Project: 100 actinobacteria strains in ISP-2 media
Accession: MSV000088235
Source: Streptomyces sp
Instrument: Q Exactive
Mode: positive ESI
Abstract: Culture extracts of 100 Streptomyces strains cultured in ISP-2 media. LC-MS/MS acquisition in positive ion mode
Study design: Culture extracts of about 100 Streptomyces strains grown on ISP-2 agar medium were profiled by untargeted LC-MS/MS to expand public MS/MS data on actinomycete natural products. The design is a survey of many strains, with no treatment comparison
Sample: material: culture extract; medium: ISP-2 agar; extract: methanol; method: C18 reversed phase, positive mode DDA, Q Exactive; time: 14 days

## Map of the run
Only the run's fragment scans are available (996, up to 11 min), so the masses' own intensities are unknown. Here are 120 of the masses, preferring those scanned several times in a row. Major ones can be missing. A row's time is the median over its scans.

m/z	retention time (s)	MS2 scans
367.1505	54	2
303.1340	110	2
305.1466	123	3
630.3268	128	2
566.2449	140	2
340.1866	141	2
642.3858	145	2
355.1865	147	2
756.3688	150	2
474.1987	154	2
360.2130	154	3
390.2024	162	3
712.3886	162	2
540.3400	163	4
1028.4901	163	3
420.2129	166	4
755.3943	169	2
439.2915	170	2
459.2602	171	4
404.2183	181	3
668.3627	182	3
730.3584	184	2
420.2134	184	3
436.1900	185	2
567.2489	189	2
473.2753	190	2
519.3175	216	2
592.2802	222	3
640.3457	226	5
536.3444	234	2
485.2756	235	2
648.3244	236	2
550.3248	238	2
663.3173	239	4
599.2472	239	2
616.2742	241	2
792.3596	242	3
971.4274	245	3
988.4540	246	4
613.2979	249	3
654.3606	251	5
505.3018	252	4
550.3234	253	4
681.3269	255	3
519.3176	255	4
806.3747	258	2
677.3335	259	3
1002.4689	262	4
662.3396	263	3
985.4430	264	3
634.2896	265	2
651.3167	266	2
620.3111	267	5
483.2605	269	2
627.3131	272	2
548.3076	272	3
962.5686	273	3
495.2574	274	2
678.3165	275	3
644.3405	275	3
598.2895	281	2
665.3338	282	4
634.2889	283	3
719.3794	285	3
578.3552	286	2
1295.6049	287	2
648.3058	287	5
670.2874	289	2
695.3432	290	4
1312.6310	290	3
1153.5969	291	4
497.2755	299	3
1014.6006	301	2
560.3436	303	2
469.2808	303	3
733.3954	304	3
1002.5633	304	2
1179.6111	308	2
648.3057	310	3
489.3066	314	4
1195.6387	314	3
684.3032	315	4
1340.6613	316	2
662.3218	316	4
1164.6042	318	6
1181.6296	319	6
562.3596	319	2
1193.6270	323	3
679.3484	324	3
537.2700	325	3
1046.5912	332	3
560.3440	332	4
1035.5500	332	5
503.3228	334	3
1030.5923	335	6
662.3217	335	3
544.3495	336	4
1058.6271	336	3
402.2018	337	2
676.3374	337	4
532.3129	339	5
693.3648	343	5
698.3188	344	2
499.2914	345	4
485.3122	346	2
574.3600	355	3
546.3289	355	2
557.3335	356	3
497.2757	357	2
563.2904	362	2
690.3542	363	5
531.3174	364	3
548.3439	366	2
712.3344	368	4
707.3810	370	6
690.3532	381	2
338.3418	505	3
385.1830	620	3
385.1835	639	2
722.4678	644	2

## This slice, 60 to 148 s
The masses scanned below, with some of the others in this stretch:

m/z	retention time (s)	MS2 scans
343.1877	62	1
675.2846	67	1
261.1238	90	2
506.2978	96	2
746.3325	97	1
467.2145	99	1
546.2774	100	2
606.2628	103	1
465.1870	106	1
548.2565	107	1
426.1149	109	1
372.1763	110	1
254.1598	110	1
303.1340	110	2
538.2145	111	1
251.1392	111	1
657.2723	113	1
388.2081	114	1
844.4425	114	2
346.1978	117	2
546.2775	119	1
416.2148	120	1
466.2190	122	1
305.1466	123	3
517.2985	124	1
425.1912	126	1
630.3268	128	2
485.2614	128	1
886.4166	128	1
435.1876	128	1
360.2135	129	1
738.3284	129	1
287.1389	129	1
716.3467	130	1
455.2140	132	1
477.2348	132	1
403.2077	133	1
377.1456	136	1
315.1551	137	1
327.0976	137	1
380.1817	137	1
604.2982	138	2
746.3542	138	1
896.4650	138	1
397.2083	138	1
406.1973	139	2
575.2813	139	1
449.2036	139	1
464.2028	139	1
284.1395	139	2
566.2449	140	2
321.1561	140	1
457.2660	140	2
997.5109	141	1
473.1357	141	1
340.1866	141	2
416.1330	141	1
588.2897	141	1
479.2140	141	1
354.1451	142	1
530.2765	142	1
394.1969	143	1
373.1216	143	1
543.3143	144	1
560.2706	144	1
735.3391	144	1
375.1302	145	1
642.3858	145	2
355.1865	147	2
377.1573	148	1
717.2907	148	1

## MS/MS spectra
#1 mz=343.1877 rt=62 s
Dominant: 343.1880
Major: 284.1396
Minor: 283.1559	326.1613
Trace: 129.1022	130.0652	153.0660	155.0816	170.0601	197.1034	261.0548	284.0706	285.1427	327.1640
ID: C17H23N6O2+; most likely C17H22N6O2 as [M+H]+. No structure assigned.
Annotated peaks: 130.0652 = C9H8N+; 153.0660 = C7H9N2O2+ (loss of C10H14N4); 155.0816 = C7H11N2O2+ (loss of C10H12N4); 197.1034 = C8H13N4O2+ (loss of C9H10N2); 283.1559 = C16H19N4O+ (loss of CH4N2O); 284.1396 = C16H18N3O2+ (loss of CH5N3); 326.1613 = C17H20N5O2+ (loss of NH3); 343.1880 = C17H23N6O2+ (precursor)
Structure candidates for C17H22N6O2 [M+H]+, most likely first: 0.18 NC(N)=NCCCC1NC(=O)C(Cc2c[nH]c3ccccc23)NC1=O; 0.82 other

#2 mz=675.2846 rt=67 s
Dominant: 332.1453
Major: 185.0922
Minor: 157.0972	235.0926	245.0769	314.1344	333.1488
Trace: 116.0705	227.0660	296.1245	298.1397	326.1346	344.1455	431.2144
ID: C27H43N6O14+; most likely C27H42N6O14 as [M+H]+. No structure assigned.
Annotated peaks: 157.0972 = C7H13N2O2+; 185.0922 = C8H13N2O3+; 227.0660 = C9H11N2O5+; 314.1344 = C13H20N3O6+; 332.1453 = C13H22N3O7+

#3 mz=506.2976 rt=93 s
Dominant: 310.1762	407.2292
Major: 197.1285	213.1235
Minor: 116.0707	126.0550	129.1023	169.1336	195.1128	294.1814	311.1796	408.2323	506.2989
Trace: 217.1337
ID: C25H40N5O6+; most likely C25H39N5O6 as [M+H]+. No structure assigned. Likely class: Polypeptides.
Annotated peaks: 116.0707 = C5H10NO2+; 126.0550 = C6H8NO2+; 129.1023 = C6H13N2O+; 169.1336 = C9H17N2O+; 195.1128 = C10H15N2O2+; 197.1285 = C10H17N2O2+; 213.1235 = C10H17N2O3+; 294.1814 = C15H24N3O3+; 310.1762 = C15H24N3O4+ (loss of C10H16N2O2); 407.2292 = C20H31N4O5+ (loss of C5H9NO); 506.2989 = C25H40N5O6+ (precursor)
Structure candidates for C25H39N5O6 [M+H]+, most likely first: 0.20 CC(C)C(N)C(=O)N1CCCC1C(=O)N1CCCC1C(=O)N1CCCC1C(=O)N1CCCC1C(=O)O (in silico); 0.80 other

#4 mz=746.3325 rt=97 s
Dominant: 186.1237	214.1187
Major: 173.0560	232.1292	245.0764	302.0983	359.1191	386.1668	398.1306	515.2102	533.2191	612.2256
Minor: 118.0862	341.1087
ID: Fragments with one fitting formula: 118.0862 C5H12NO2+. No confident formula. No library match.

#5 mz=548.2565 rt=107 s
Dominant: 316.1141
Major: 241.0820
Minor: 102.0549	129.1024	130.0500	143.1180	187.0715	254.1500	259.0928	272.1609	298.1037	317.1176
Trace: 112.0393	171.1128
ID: C22H38N5O11+; most likely C22H37N5O11 as [M+H]+. No structure assigned.
Annotated peaks: 102.0549 = C4H8NO2+; 112.0393 = C5H6NO2+; 129.1024 = C6H13N2O+; 130.0500 = C5H8NO3+; 143.1180 = C7H15N2O+; 171.1128 = C8H15N2O2+; 187.0715 = C7H11N2O4+; 241.0820 = C10H13N2O5+; 254.1500 = C12H20N3O3+; 259.0928 = C10H15N2O6+; 272.1609 = C12H22N3O4+; 298.1037 = C12H16N3O6+; 316.1141 = C12H18N3O7+

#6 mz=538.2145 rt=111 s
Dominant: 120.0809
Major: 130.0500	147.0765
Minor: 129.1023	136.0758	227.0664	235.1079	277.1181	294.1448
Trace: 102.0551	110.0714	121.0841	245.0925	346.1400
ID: C23H32N5O10+; most likely C23H31N5O10 as [M+H]+. No structure assigned. Likely class: Polypeptides.
Annotated peaks: 129.1023 = C6H13N2O+; 130.0500 = C5H8NO3+; 136.0758 = C8H10NO+; 147.0765 = C5H11N2O3+; 227.0664 = C9H11N2O5+; 235.1079 = C12H15N2O3+; 277.1181 = C14H17N2O4+; 294.1448 = C14H20N3O4+; 346.1400 = C17H20N3O5+ (loss of C6H12N2O5)

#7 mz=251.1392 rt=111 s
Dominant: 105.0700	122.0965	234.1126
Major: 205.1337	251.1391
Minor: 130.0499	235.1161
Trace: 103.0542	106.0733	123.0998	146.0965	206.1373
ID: C13H19N2O3+; most likely C13H18N2O3 as [M+H]+. No structure assigned. Likely class: Carboxylic acids and derivatives.
Annotated peaks: 105.0700 = C8H9+ (loss of C5H10N2O3); 122.0965 = C8H12N+ (loss of C5H7NO3); 130.0499 = C5H8NO3+ (loss of C8H11N); 205.1337 = C12H17N2O+ (loss of CH2O2); 234.1126 = C13H16NO3+ (loss of NH3); 251.1391 = C13H19N2O3+ (precursor)
Structure candidates for C13H18N2O3 [M+H]+, most likely first: 0.23 2-amino-5-oxo-5-(2-phenylethylamino)pentanoic acid, NC(CCC(=O)NCCc1ccccc1)C(=O)O (in silico); 0.77 other

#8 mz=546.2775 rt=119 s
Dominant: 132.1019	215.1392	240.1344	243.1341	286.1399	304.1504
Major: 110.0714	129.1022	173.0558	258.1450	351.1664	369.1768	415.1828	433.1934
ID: C23H40N5O10+; most likely C23H39N5O10 as [M+H]+. No structure assigned. Likely class: Polypeptides.
Annotated peaks: 110.0714 = C5H8N3+; 129.1022 = C6H13N2O+; 132.1019 = C6H14NO2+; 173.0558 = C6H9N2O4+; 215.1392 = C10H19N2O3+; 240.1344 = C11H18N3O3+; 243.1341 = C11H19N2O4+; 258.1450 = C11H20N3O4+; 286.1399 = C12H20N3O5+; 304.1504 = C12H22N3O6+; 415.1828 = C17H27N4O8+ (loss of C6H13NO2); 433.1934 = C17H29N4O9+ (loss of C6H11NO)

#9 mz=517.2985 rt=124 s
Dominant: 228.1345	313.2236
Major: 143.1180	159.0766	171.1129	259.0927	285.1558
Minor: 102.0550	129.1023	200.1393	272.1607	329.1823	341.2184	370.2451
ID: Best ion formula, uncertain: C22H41N6O8+.
Annotated peaks: 102.0550 = C4H8NO2+; 129.1023 = C6H13N2O+; 143.1180 = C7H15N2O+; 159.0766 = C6H11N2O3+; 171.1129 = C8H15N2O2+; 200.1393 = C9H18N3O2+; 228.1345 = C10H18N3O3+; 272.1607 = C12H22N3O4+; 313.2236 = C15H29N4O3+; 329.1823 = C14H25N4O5+ (loss of C8H16N2O3)

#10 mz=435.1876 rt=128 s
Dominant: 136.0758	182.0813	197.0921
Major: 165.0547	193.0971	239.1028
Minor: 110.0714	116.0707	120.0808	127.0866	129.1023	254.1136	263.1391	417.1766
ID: C20H27N4O7+; most likely C20H26N4O7 as [M+H]+. No structure assigned.
Annotated peaks: 110.0714 = C5H8N3+; 116.0707 = C5H10NO2+; 127.0866 = C6H11N2O+; 129.1023 = C6H13N2O+; 136.0758 = C8H10NO+; 165.0547 = C9H9O3+; 182.0813 = C9H12NO3+; 193.0971 = C10H13N2O2+; 197.0921 = C9H13N2O3+; 239.1028 = C11H15N2O4+ (loss of C9H12N2O3); 254.1136 = C11H16N3O4+ (loss of C9H11NO3); 263.1391 = C14H19N2O3+ (loss of C6H8N2O4); 417.1766 = C20H25N4O6+ (loss of H2O)

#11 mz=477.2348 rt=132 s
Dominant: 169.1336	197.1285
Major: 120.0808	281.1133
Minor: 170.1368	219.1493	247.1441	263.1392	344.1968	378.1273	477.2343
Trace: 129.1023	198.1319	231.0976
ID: C23H33N4O7+; most likely C23H32N4O7 as [M+H]+. No structure assigned. Likely class: Polypeptides.
Annotated peaks: 169.1336 = C9H17N2O+; 197.1285 = C10H17N2O2+; 219.1493 = C13H19N2O+; 247.1441 = C14H19N2O2+; 263.1392 = C14H19N2O3+; 281.1133 = C13H17N2O5+ (loss of C10H16N2O2); 344.1968 = C19H26N3O3+ (loss of C4H7NO4); 477.2343 = C23H33N4O7+ (precursor)
Structure candidates for C23H32N4O7 [M+H]+, most likely first: 0.17 CC(C)C(NC(=O)C1CCCN1)C(=O)NC(Cc1ccccc1)C(=O)NC(CC(=O)O)C(=O)O (in silico); 0.83 other

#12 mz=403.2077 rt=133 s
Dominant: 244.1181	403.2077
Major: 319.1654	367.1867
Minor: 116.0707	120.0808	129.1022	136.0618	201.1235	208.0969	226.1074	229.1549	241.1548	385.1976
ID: C18H31N2O8+; most likely C18H30N2O8 as [M+H]+. No structure assigned. Likely class: Carboxylic acids and derivatives.
Annotated peaks: 116.0707 = C5H10NO2+; 129.1022 = C6H13N2O+; 201.1235 = C9H17N2O3+; 208.0969 = C11H14NO3+ (loss of C7H17NO5); 226.1074 = C11H16NO4+ (loss of C7H15NO4); 229.1549 = C11H21N2O3+ (loss of C7H10O5); 241.1548 = C12H21N2O3+ (loss of C6H10O5); 244.1181 = C11H18NO5+ (loss of C7H13NO3); 319.1654 = C17H23N2O4+; 367.1867 = C18H27N2O6+ (loss of 2 H2O); 385.1976 = C18H29N2O7+ (loss of H2O); 403.2077 = C18H31N2O8+ (precursor)

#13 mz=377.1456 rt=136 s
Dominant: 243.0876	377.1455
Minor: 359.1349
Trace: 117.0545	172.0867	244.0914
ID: Likely Riboflavin, Cc1cc2nc3c(=O)[nH]c(=O)nc-3n(CC(O)C(O)C(O)CO)c2cc1C (C17H20N4O6, [M+H]+). Likely class: Pteridines and derivatives.
Annotated peaks: 359.1349 = C17H19N4O5+ (loss of H2O); 377.1455 = C17H21N4O6+ (precursor)
Structure candidates for C17H20N4O6 [M+H]+, most likely first: 0.90 Riboflavin, Cc1cc2nc3c(=O)[nH]c(=O)nc-3n(CC(O)C(O)C(O)CO)c2cc1C; 0.10 other

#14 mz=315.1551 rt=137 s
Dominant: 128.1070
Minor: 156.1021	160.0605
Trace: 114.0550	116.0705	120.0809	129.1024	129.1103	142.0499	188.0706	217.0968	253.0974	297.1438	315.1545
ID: Best ion formula, uncertain: C14H23N2O6+.
Annotated peaks: 128.1070 = C7H14NO+ (loss of C7H9NO5); 156.1021 = C8H14NO2+ (loss of C6H9NO4); 160.0605 = C6H10NO4+ (loss of C8H13NO2); 315.1545 = C14H23N2O6+ (precursor)

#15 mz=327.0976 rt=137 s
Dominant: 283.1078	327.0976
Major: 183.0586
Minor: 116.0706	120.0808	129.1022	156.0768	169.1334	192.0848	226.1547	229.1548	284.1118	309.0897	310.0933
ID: Best ion formula, uncertain: C17H15N2O5+. Another ion of the same compound would help confirm this.

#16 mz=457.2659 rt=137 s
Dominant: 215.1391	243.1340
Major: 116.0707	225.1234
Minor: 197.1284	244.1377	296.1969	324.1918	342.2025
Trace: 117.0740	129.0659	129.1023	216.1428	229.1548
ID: C21H37N4O7+; most likely C21H36N4O7 as [M+H]+. No structure assigned. Likely class: Carboxylic acids and derivatives.
Annotated peaks: 116.0707 = C5H10NO2+; 197.1284 = C10H17N2O2+; 215.1391 = C10H19N2O3+; 225.1234 = C11H17N2O3+; 243.1340 = C11H19N2O4+; 296.1969 = C15H26N3O3+ (loss of C6H11NO4); 324.1918 = C16H26N3O4+ (loss of C5H11NO3); 342.2025 = C16H28N3O5+ (loss of C5H9NO2)
Structure candidates for C21H36N4O7 [M+H]+, most likely first: 0.08 CCC(C)C(NC(=O)C(N)CCC(=O)O)C(=O)NC(C(=O)N1CCCC1C(=O)O)C(C)C (in silico); 0.06 CC(C)CC(NC(=O)C(N)CCC(=O)O)C(=O)NC(C(=O)N1CCCC1C(=O)O)C(C)C (in silico); 0.86 other

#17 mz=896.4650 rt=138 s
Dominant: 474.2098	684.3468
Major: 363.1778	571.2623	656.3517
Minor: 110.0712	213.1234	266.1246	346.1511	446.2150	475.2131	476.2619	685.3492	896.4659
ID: Best ion formula, uncertain: C42H62N11O11+.
Annotated peaks: 110.0712 = C5H8N3+; 213.1234 = C10H17N2O3+; 896.4659 = C42H62N11O11+ (precursor)

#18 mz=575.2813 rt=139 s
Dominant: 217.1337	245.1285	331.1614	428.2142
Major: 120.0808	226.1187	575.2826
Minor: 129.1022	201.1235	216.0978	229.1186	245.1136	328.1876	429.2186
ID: Likely NC(=O)CCC(NC(=O)C1CCCN1C(=O)C1CCCN1C(=O)C(N)Cc1ccccc1)C(=O)NC(CO)C(=O)O or a close isomer (C27H38N6O8, [M+H]+). Likely class: Polypeptides.
Annotated peaks: 129.1022 = C6H13N2O+; 201.1235 = C9H17N2O3+; 216.0978 = C8H14N3O4+; 217.1337 = C13H17N2O+; 226.1187 = C10H16N3O3+; 245.1285 = C14H17N2O2+; 328.1876 = C15H26N3O5+; 331.1614 = C13H23N4O6+; 428.2142 = C18H30N5O7+ (loss of C9H9NO); 575.2826 = C27H39N6O8+ (precursor)

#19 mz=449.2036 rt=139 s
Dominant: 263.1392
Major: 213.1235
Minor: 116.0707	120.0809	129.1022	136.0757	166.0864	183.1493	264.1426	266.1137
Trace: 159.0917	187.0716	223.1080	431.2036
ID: C21H29N4O7+; most likely C21H28N4O7 as [M+H]+. No structure assigned.
Annotated peaks: 116.0707 = C5H10NO2+; 129.1022 = C6H13N2O+; 136.0757 = C8H10NO+; 159.0917 = C10H11N2+; 166.0864 = C9H12NO2+; 183.1493 = C10H19N2O+; 187.0716 = C7H11N2O4+; 213.1235 = C10H17N2O3+; 223.1080 = C11H15N2O3+; 263.1392 = C14H19N2O3+ (loss of C7H10N2O4); 266.1137 = C12H16N3O4+ (loss of C9H13NO3)
Structure candidates for C21H28N4O7 [M+H]+, most likely first: 0.16 NCC(=O)NC(CCC(=O)O)C(=O)N1CCCC1C(=O)NC(Cc1ccccc1)C(=O)O; 0.12 NC(CCC(=O)O)C(=O)NCC(=O)N1CCCC1C(=O)NC(Cc1ccccc1)C(=O)O (in silico); 0.72 other

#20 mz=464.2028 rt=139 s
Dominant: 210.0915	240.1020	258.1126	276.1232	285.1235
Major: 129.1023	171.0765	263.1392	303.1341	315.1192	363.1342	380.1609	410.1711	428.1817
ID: C22H30N3O8+; most likely C22H29N3O8 as [M+H]+. No structure assigned.
Annotated peaks: 129.1023 = C6H13N2O+; 171.0765 = C7H11N2O3+; 210.0915 = C14H12NO+; 240.1020 = C15H14NO2+; 258.1126 = C15H16NO3+; 263.1392 = C14H19N2O3+; 276.1232 = C15H18NO4+ (loss of C7H12N2O4); 285.1235 = C16H17N2O3+ (loss of C6H13NO5); 303.1341 = C16H19N2O4+ (loss of C6H11NO4); 315.1192 = C13H19N2O7+ (loss of C9H11NO); 363.1342 = C21H19N2O4+; 380.1609 = C21H22N3O4+; 410.1711 = C22H24N3O5+ (loss of 3 H2O); 428.1817 = C22H26N3O6+ (loss of 2 H2O)

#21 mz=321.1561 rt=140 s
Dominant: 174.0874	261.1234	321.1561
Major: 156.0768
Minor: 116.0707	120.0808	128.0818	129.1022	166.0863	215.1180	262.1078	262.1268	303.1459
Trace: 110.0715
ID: C15H21N4O4+; most likely C15H20N4O4 as [M+H]+. No structure assigned. Likely class: Carboxylic acids and derivatives.
Annotated peaks: 110.0715 = C5H8N3+; 116.0707 = C5H10NO2+; 128.0818 = C5H10N3O+ (loss of C10H11NO3); 129.1022 = C6H13N2O+ (loss of C9H8N2O3); 156.0768 = C6H10N3O2+ (loss of C9H11NO2); 166.0863 = C9H12NO2+ (loss of C6H9N3O2); 174.0874 = C6H12N3O3+ (loss of C9H9NO); 215.1180 = C13H15N2O+ (loss of C2H6N2O3); 261.1234 = C14H17N2O3+ (loss of CH4N2O); 262.1078 = C14H16NO4+ (loss of CH5N3); 303.1459 = C15H19N4O3+ (loss of H2O); 321.1561 = C15H21N4O4+ (precursor)
Structure candidates for C15H20N4O4 [M+H]+, most likely first: 0.10 NC(N)=NCCCC(=O)C(=O)NC(Cc1ccccc1)C(=O)O (in silico); 0.90 other

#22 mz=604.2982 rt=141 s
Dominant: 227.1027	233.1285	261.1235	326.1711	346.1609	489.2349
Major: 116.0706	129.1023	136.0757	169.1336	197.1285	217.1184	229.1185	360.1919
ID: Tentatively beta-casochemotide-1, CC(C)C(NC(=O)C1CCCN1C(=O)C(N)Cc1ccc(O)cc1)C(=O)NC(CCC(=O)O)C(=O)N1CCCC1C(=O)O or a related isomer (C29H41N5O9, [M+H]+).
Annotated peaks: 116.0706 = C5H10NO2+; 129.1023 = C6H13N2O+; 136.0757 = C8H10NO+; 169.1336 = C9H17N2O+; 197.1285 = C10H17N2O2+; 217.1184 = C9H17N2O4+; 227.1027 = C10H15N2O4+; 229.1185 = C10H17N2O4+; 233.1285 = C13H17N2O2+; 261.1235 = C14H17N2O3+; 326.1711 = C15H24N3O5+; 346.1609 = C14H24N3O7+; 360.1919 = C19H26N3O4+; 489.2349 = C24H33N4O7+ (loss of C5H9NO2)
Structure candidates for C29H41N5O9 [M+H]+, most likely first: 0.34 beta-casochemotide-1, CC(C)C(NC(=O)C1CCCN1C(=O)C(N)Cc1ccc(O)cc1)C(=O)NC(CCC(=O)O)C(=O)N1CCCC1C(=O)O; 0.66 other

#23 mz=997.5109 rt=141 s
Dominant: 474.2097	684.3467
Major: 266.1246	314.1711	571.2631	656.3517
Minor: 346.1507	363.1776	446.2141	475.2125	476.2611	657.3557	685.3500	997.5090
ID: C46H69N12O13+; most likely C46H68N12O13 as [M+H]+. No structure assigned.
Structure candidates for C46H68N12O13 [M+H]+, most likely first: 0.08 CC(C)CC(NC(=O)C1CCCN1C(=O)C(CCC(N)=O)NC(=O)C(Cc1cnc[nH]1)NC(=O)C1CCCN1C(=O)C1CCC(=O)N1)C(=O)N1CCCC1C(=O)N1CCCC1C(=O)NC(C(=O)O)C(C)O (in silico); 0.03 CCC(C)C(NC(=O)C1CCCN1C(=O)C(CCC(N)=O)NC(=O)C(Cc1cnc[nH]1)NC(=O)C1CCCN1C(=O)C1CCC(=O)N1)C(=O)N1CCCC1C(=O)N1CCCC1C(=O)NC(C(=O)O)C(C)O (in silico); 0.89 other

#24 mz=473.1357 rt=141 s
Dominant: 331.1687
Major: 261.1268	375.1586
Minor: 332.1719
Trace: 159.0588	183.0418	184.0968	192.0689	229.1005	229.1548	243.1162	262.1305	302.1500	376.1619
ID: Mass differences fit H3PO4 to 375.1586. Formula candidates: C16H30N2O10PS+, score 0.49. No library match.

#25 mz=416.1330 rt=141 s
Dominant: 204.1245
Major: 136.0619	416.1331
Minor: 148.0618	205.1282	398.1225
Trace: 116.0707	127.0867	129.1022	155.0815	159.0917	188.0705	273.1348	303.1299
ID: C15H23N5O7P+; most likely C15H22N5O7P as [M+H]+. No structure assigned. Likely class: Purine nucleotides.
Annotated peaks: 136.0619 = C5H6N5+; 148.0618 = C6H6N5+; 204.1245 = C10H14N5+; 398.1225 = C15H21N5O6P+ (loss of H2O); 416.1331 = C15H23N5O7P+ (precursor)
Structure candidates for C15H22N5O7P [M+H]+, most likely first: 0.13 CC(C)=CCNc1ncnc2c1ncn2C1OC(CO)C(OP(=O)(O)O)C1O (in silico); 0.03 CC(C)=CCNc1ncnc2c1ncn2C1OC(CO)C(O)C1OP(=O)(O)O (in silico); 0.84 other

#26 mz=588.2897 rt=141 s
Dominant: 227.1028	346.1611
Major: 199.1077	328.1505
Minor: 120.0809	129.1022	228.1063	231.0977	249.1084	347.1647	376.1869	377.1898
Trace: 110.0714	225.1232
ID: Tentatively CC(C)CC(N)C(=O)N1CCCC1C(=O)NC(CCC(=O)O)C(=O)NC(C(=O)NC(CCC(=O)O)C(=O)O)C(C)O or a related isomer (C25H41N5O11, [M+H]+). Likely class: Polypeptides.
Annotated peaks: 110.0714 = C5H8N3+; 129.1022 = C6H13N2O+; 199.1077 = C9H15N2O3+; 225.1232 = C11H17N2O3+; 227.1028 = C10H15N2O4+; 231.0977 = C9H15N2O5+; 249.1084 = C9H17N2O6+; 328.1505 = C14H22N3O6+; 346.1611 = C14H24N3O7+; 376.1869 = C19H26N3O5+

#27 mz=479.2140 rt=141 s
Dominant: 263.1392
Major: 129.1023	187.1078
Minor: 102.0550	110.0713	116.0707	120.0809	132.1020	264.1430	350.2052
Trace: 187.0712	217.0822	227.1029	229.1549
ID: Best ion formula, uncertain: C22H31N4O8+.
Annotated peaks: 102.0550 = C4H8NO2+; 110.0713 = C5H8N3+; 116.0707 = C5H10NO2+; 129.1023 = C6H13N2O+; 132.1020 = C6H14NO2+; 187.0712 = C7H11N2O4+; 187.1078 = C8H15N2O3+; 217.0822 = C8H13N2O5+; 227.1029 = C10H15N2O4+; 229.1549 = C11H21N2O3+; 263.1392 = C14H19N2O3+

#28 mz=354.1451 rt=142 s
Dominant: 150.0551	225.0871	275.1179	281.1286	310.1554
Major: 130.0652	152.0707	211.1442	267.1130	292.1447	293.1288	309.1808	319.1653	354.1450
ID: Tentatively Cc1ncc(CO)c(C2NC(C(=O)O)Cc3c2[nH]c2ccccc32)c1O or a related isomer (C19H19N3O4, [M+H]+).
Annotated peaks: 130.0652 = C9H8N+; 150.0551 = C8H8NO2+; 152.0707 = C8H10NO2+; 225.0871 = C10H13N2O4+ (loss of C9H7N); 267.1130 = C16H15N2O2+ (loss of C3H5NO2); 275.1179 = C18H15N2O+ (loss of CH5NO3); 281.1286 = C17H17N2O2+ (loss of C2H3NO2); 292.1447 = C18H18N3O+ (loss of CH2O3); 293.1288 = C18H17N2O2+ (loss of CH3NO2); 310.1554 = C18H20N3O2+ (loss of CO2); 354.1450 = C19H20N3O4+ (precursor)
Structure candidates for C19H19N3O4 [M+H]+, most likely first: 0.40 Cc1ncc(CO)c(C2NC(C(=O)O)Cc3c2[nH]c2ccccc32)c1O; 0.05 Cc1ncc(CO)c(C=NC(Cc2c[nH]c3ccccc23)C(=O)O)c1O; 0.04 O=C(O)C1=CC(=CC=NC(Cc2c[nH]c3ccccc23)C(=O)O)CCN1; 0.51 other

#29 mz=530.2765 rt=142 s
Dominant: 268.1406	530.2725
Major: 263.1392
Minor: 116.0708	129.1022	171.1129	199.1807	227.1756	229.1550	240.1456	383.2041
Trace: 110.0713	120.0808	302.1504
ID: Fragments with one fitting formula: 171.1129 C8H15N2O2+, 116.0708 C5H10NO2+. No confident formula. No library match.

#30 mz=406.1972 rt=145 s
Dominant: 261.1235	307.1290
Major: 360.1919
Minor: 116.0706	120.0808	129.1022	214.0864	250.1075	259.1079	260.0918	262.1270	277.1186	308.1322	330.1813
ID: Composition C20H28N3O6+; not identified further.
Annotated peaks: 116.0706 = C5H10NO2+; 129.1022 = C6H13N2O+; 214.0864 = C13H12NO2+ (loss of C7H16N2O4); 250.1075 = C13H16NO4+ (loss of C7H12N2O2); 259.1079 = C14H15N2O3+ (loss of C6H13NO3); 260.0918 = C14H14NO4+ (loss of C6H14N2O2); 261.1235 = C14H17N2O3+ (loss of C6H11NO3); 277.1186 = C14H17N2O4+ (loss of C6H11NO2); 307.1290 = C15H19N2O5+ (loss of C5H9NO); 330.1813 = C18H24N3O3+ (loss of C2H4O3); 360.1919 = C19H26N3O4+ (loss of CH2O2)

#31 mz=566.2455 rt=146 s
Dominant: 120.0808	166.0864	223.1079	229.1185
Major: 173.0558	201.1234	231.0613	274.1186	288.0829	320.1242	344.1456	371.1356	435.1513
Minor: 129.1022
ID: C25H36N5O10+; most likely C25H35N5O10 as [M+H]+. No structure assigned. Likely class: Polypeptides.
Annotated peaks: 129.1022 = C6H13N2O+; 166.0864 = C9H12NO2+; 173.0558 = C6H9N2O4+; 201.1234 = C9H17N2O3+; 223.1079 = C11H15N2O3+; 229.1185 = C10H17N2O4+; 231.0613 = C8H11N2O6+; 274.1186 = C14H16N3O3+; 288.0829 = C10H14N3O7+; 320.1242 = C15H18N3O5+; 344.1456 = C14H22N3O7+; 435.1513 = C19H23N4O8+ (loss of C6H13NO2)

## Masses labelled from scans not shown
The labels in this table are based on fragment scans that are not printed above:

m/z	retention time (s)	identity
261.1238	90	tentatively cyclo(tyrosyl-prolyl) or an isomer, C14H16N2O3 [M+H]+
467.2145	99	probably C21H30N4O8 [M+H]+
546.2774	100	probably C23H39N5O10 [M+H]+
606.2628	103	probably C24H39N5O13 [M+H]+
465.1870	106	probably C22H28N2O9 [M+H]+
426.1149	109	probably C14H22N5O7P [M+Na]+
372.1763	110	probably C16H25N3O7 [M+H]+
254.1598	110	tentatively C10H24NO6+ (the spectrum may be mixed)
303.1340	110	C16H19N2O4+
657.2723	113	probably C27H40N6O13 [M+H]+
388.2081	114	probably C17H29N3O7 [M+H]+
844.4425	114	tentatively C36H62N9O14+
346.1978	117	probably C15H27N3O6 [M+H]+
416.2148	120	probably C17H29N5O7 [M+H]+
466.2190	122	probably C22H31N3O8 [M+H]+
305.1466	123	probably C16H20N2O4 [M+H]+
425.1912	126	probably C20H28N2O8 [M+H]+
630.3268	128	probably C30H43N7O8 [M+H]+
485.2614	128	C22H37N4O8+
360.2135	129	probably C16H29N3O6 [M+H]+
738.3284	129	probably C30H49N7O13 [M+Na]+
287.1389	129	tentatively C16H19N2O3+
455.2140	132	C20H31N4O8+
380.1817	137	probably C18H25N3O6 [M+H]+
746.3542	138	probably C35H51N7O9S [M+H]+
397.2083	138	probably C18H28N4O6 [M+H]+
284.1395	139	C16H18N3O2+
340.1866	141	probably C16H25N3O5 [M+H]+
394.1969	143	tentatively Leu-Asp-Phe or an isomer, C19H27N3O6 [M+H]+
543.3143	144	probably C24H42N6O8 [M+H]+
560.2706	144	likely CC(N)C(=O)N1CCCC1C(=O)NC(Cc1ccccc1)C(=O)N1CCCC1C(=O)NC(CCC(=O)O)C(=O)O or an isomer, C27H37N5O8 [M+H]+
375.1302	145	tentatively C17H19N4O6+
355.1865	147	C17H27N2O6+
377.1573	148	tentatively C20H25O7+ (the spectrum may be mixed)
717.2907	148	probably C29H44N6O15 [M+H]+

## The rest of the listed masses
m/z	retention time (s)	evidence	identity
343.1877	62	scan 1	probably C17H22N6O2 [M+H]+
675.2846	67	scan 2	probably C27H42N6O14 [M+H]+
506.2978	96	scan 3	probably C25H39N5O6 [M+H]+
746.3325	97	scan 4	unassigned
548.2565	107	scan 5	probably C22H37N5O11 [M+H]+
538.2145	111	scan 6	probably C23H31N5O10 [M+H]+
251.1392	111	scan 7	probably C13H18N2O3 [M+H]+
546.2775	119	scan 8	probably C23H39N5O10 [M+H]+
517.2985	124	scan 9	tentatively C22H41N6O8+
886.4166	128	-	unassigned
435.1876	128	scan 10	probably C20H26N4O7 [M+H]+
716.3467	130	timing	probably [M+H]+ of the molecule that gives 738.3284 (C30H49N7O13)
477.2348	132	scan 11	probably C23H32N4O7 [M+H]+
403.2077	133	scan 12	probably C18H30N2O8 [M+H]+
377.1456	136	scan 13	likely Riboflavin, C17H20N4O6 [M+H]+
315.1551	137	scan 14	tentatively C14H23N2O6+
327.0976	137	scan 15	tentatively C17H15N2O5+
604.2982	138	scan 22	tentatively beta-casochemotide-1 or an isomer, C29H41N5O9 [M+H]+
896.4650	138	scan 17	tentatively C42H62N11O11+
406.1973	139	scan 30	C20H28N3O6+
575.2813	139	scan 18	likely NC(=O)CCC(NC(=O)C1CCCN1C(=O)C1CCCN1C(=O)C(N)Cc1ccccc1)C(=O)NC(CO)C(=O)O or an isomer, C27H38N6O8 [M+H]+
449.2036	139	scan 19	probably C21H28N4O7 [M+H]+
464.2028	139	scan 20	probably C22H29N3O8 [M+H]+
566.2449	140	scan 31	probably C25H35N5O10 [M+H]+
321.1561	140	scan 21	probably C15H20N4O4 [M+H]+
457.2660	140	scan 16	probably C21H36N4O7 [M+H]+
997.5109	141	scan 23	probably C46H68N12O13 [M+H]+
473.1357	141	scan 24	unassigned
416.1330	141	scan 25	probably C15H22N5O7P [M+H]+
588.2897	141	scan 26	tentatively CC(C)CC(N)C(=O)N1CCCC1C(=O)NC(CCC(=O)O)C(=O)NC(C(=O)NC(CCC(=O)O)C(=O)O)C(C)O or an isomer, C25H41N5O11 [M+H]+
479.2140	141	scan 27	tentatively C22H31N4O8+
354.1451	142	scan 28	tentatively Cc1ncc(CO)c(C2NC(C(=O)O)Cc3c2[nH]c2ccccc32)c1O or an isomer, C19H19N3O4 [M+H]+
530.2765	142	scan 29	unassigned
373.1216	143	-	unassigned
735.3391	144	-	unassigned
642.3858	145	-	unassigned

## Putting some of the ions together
- At 129 s, 2 masses probably come from one molecule, C30H49N7O13: 738.3284 [M+Na]+ and 716.3467 [M+H]+.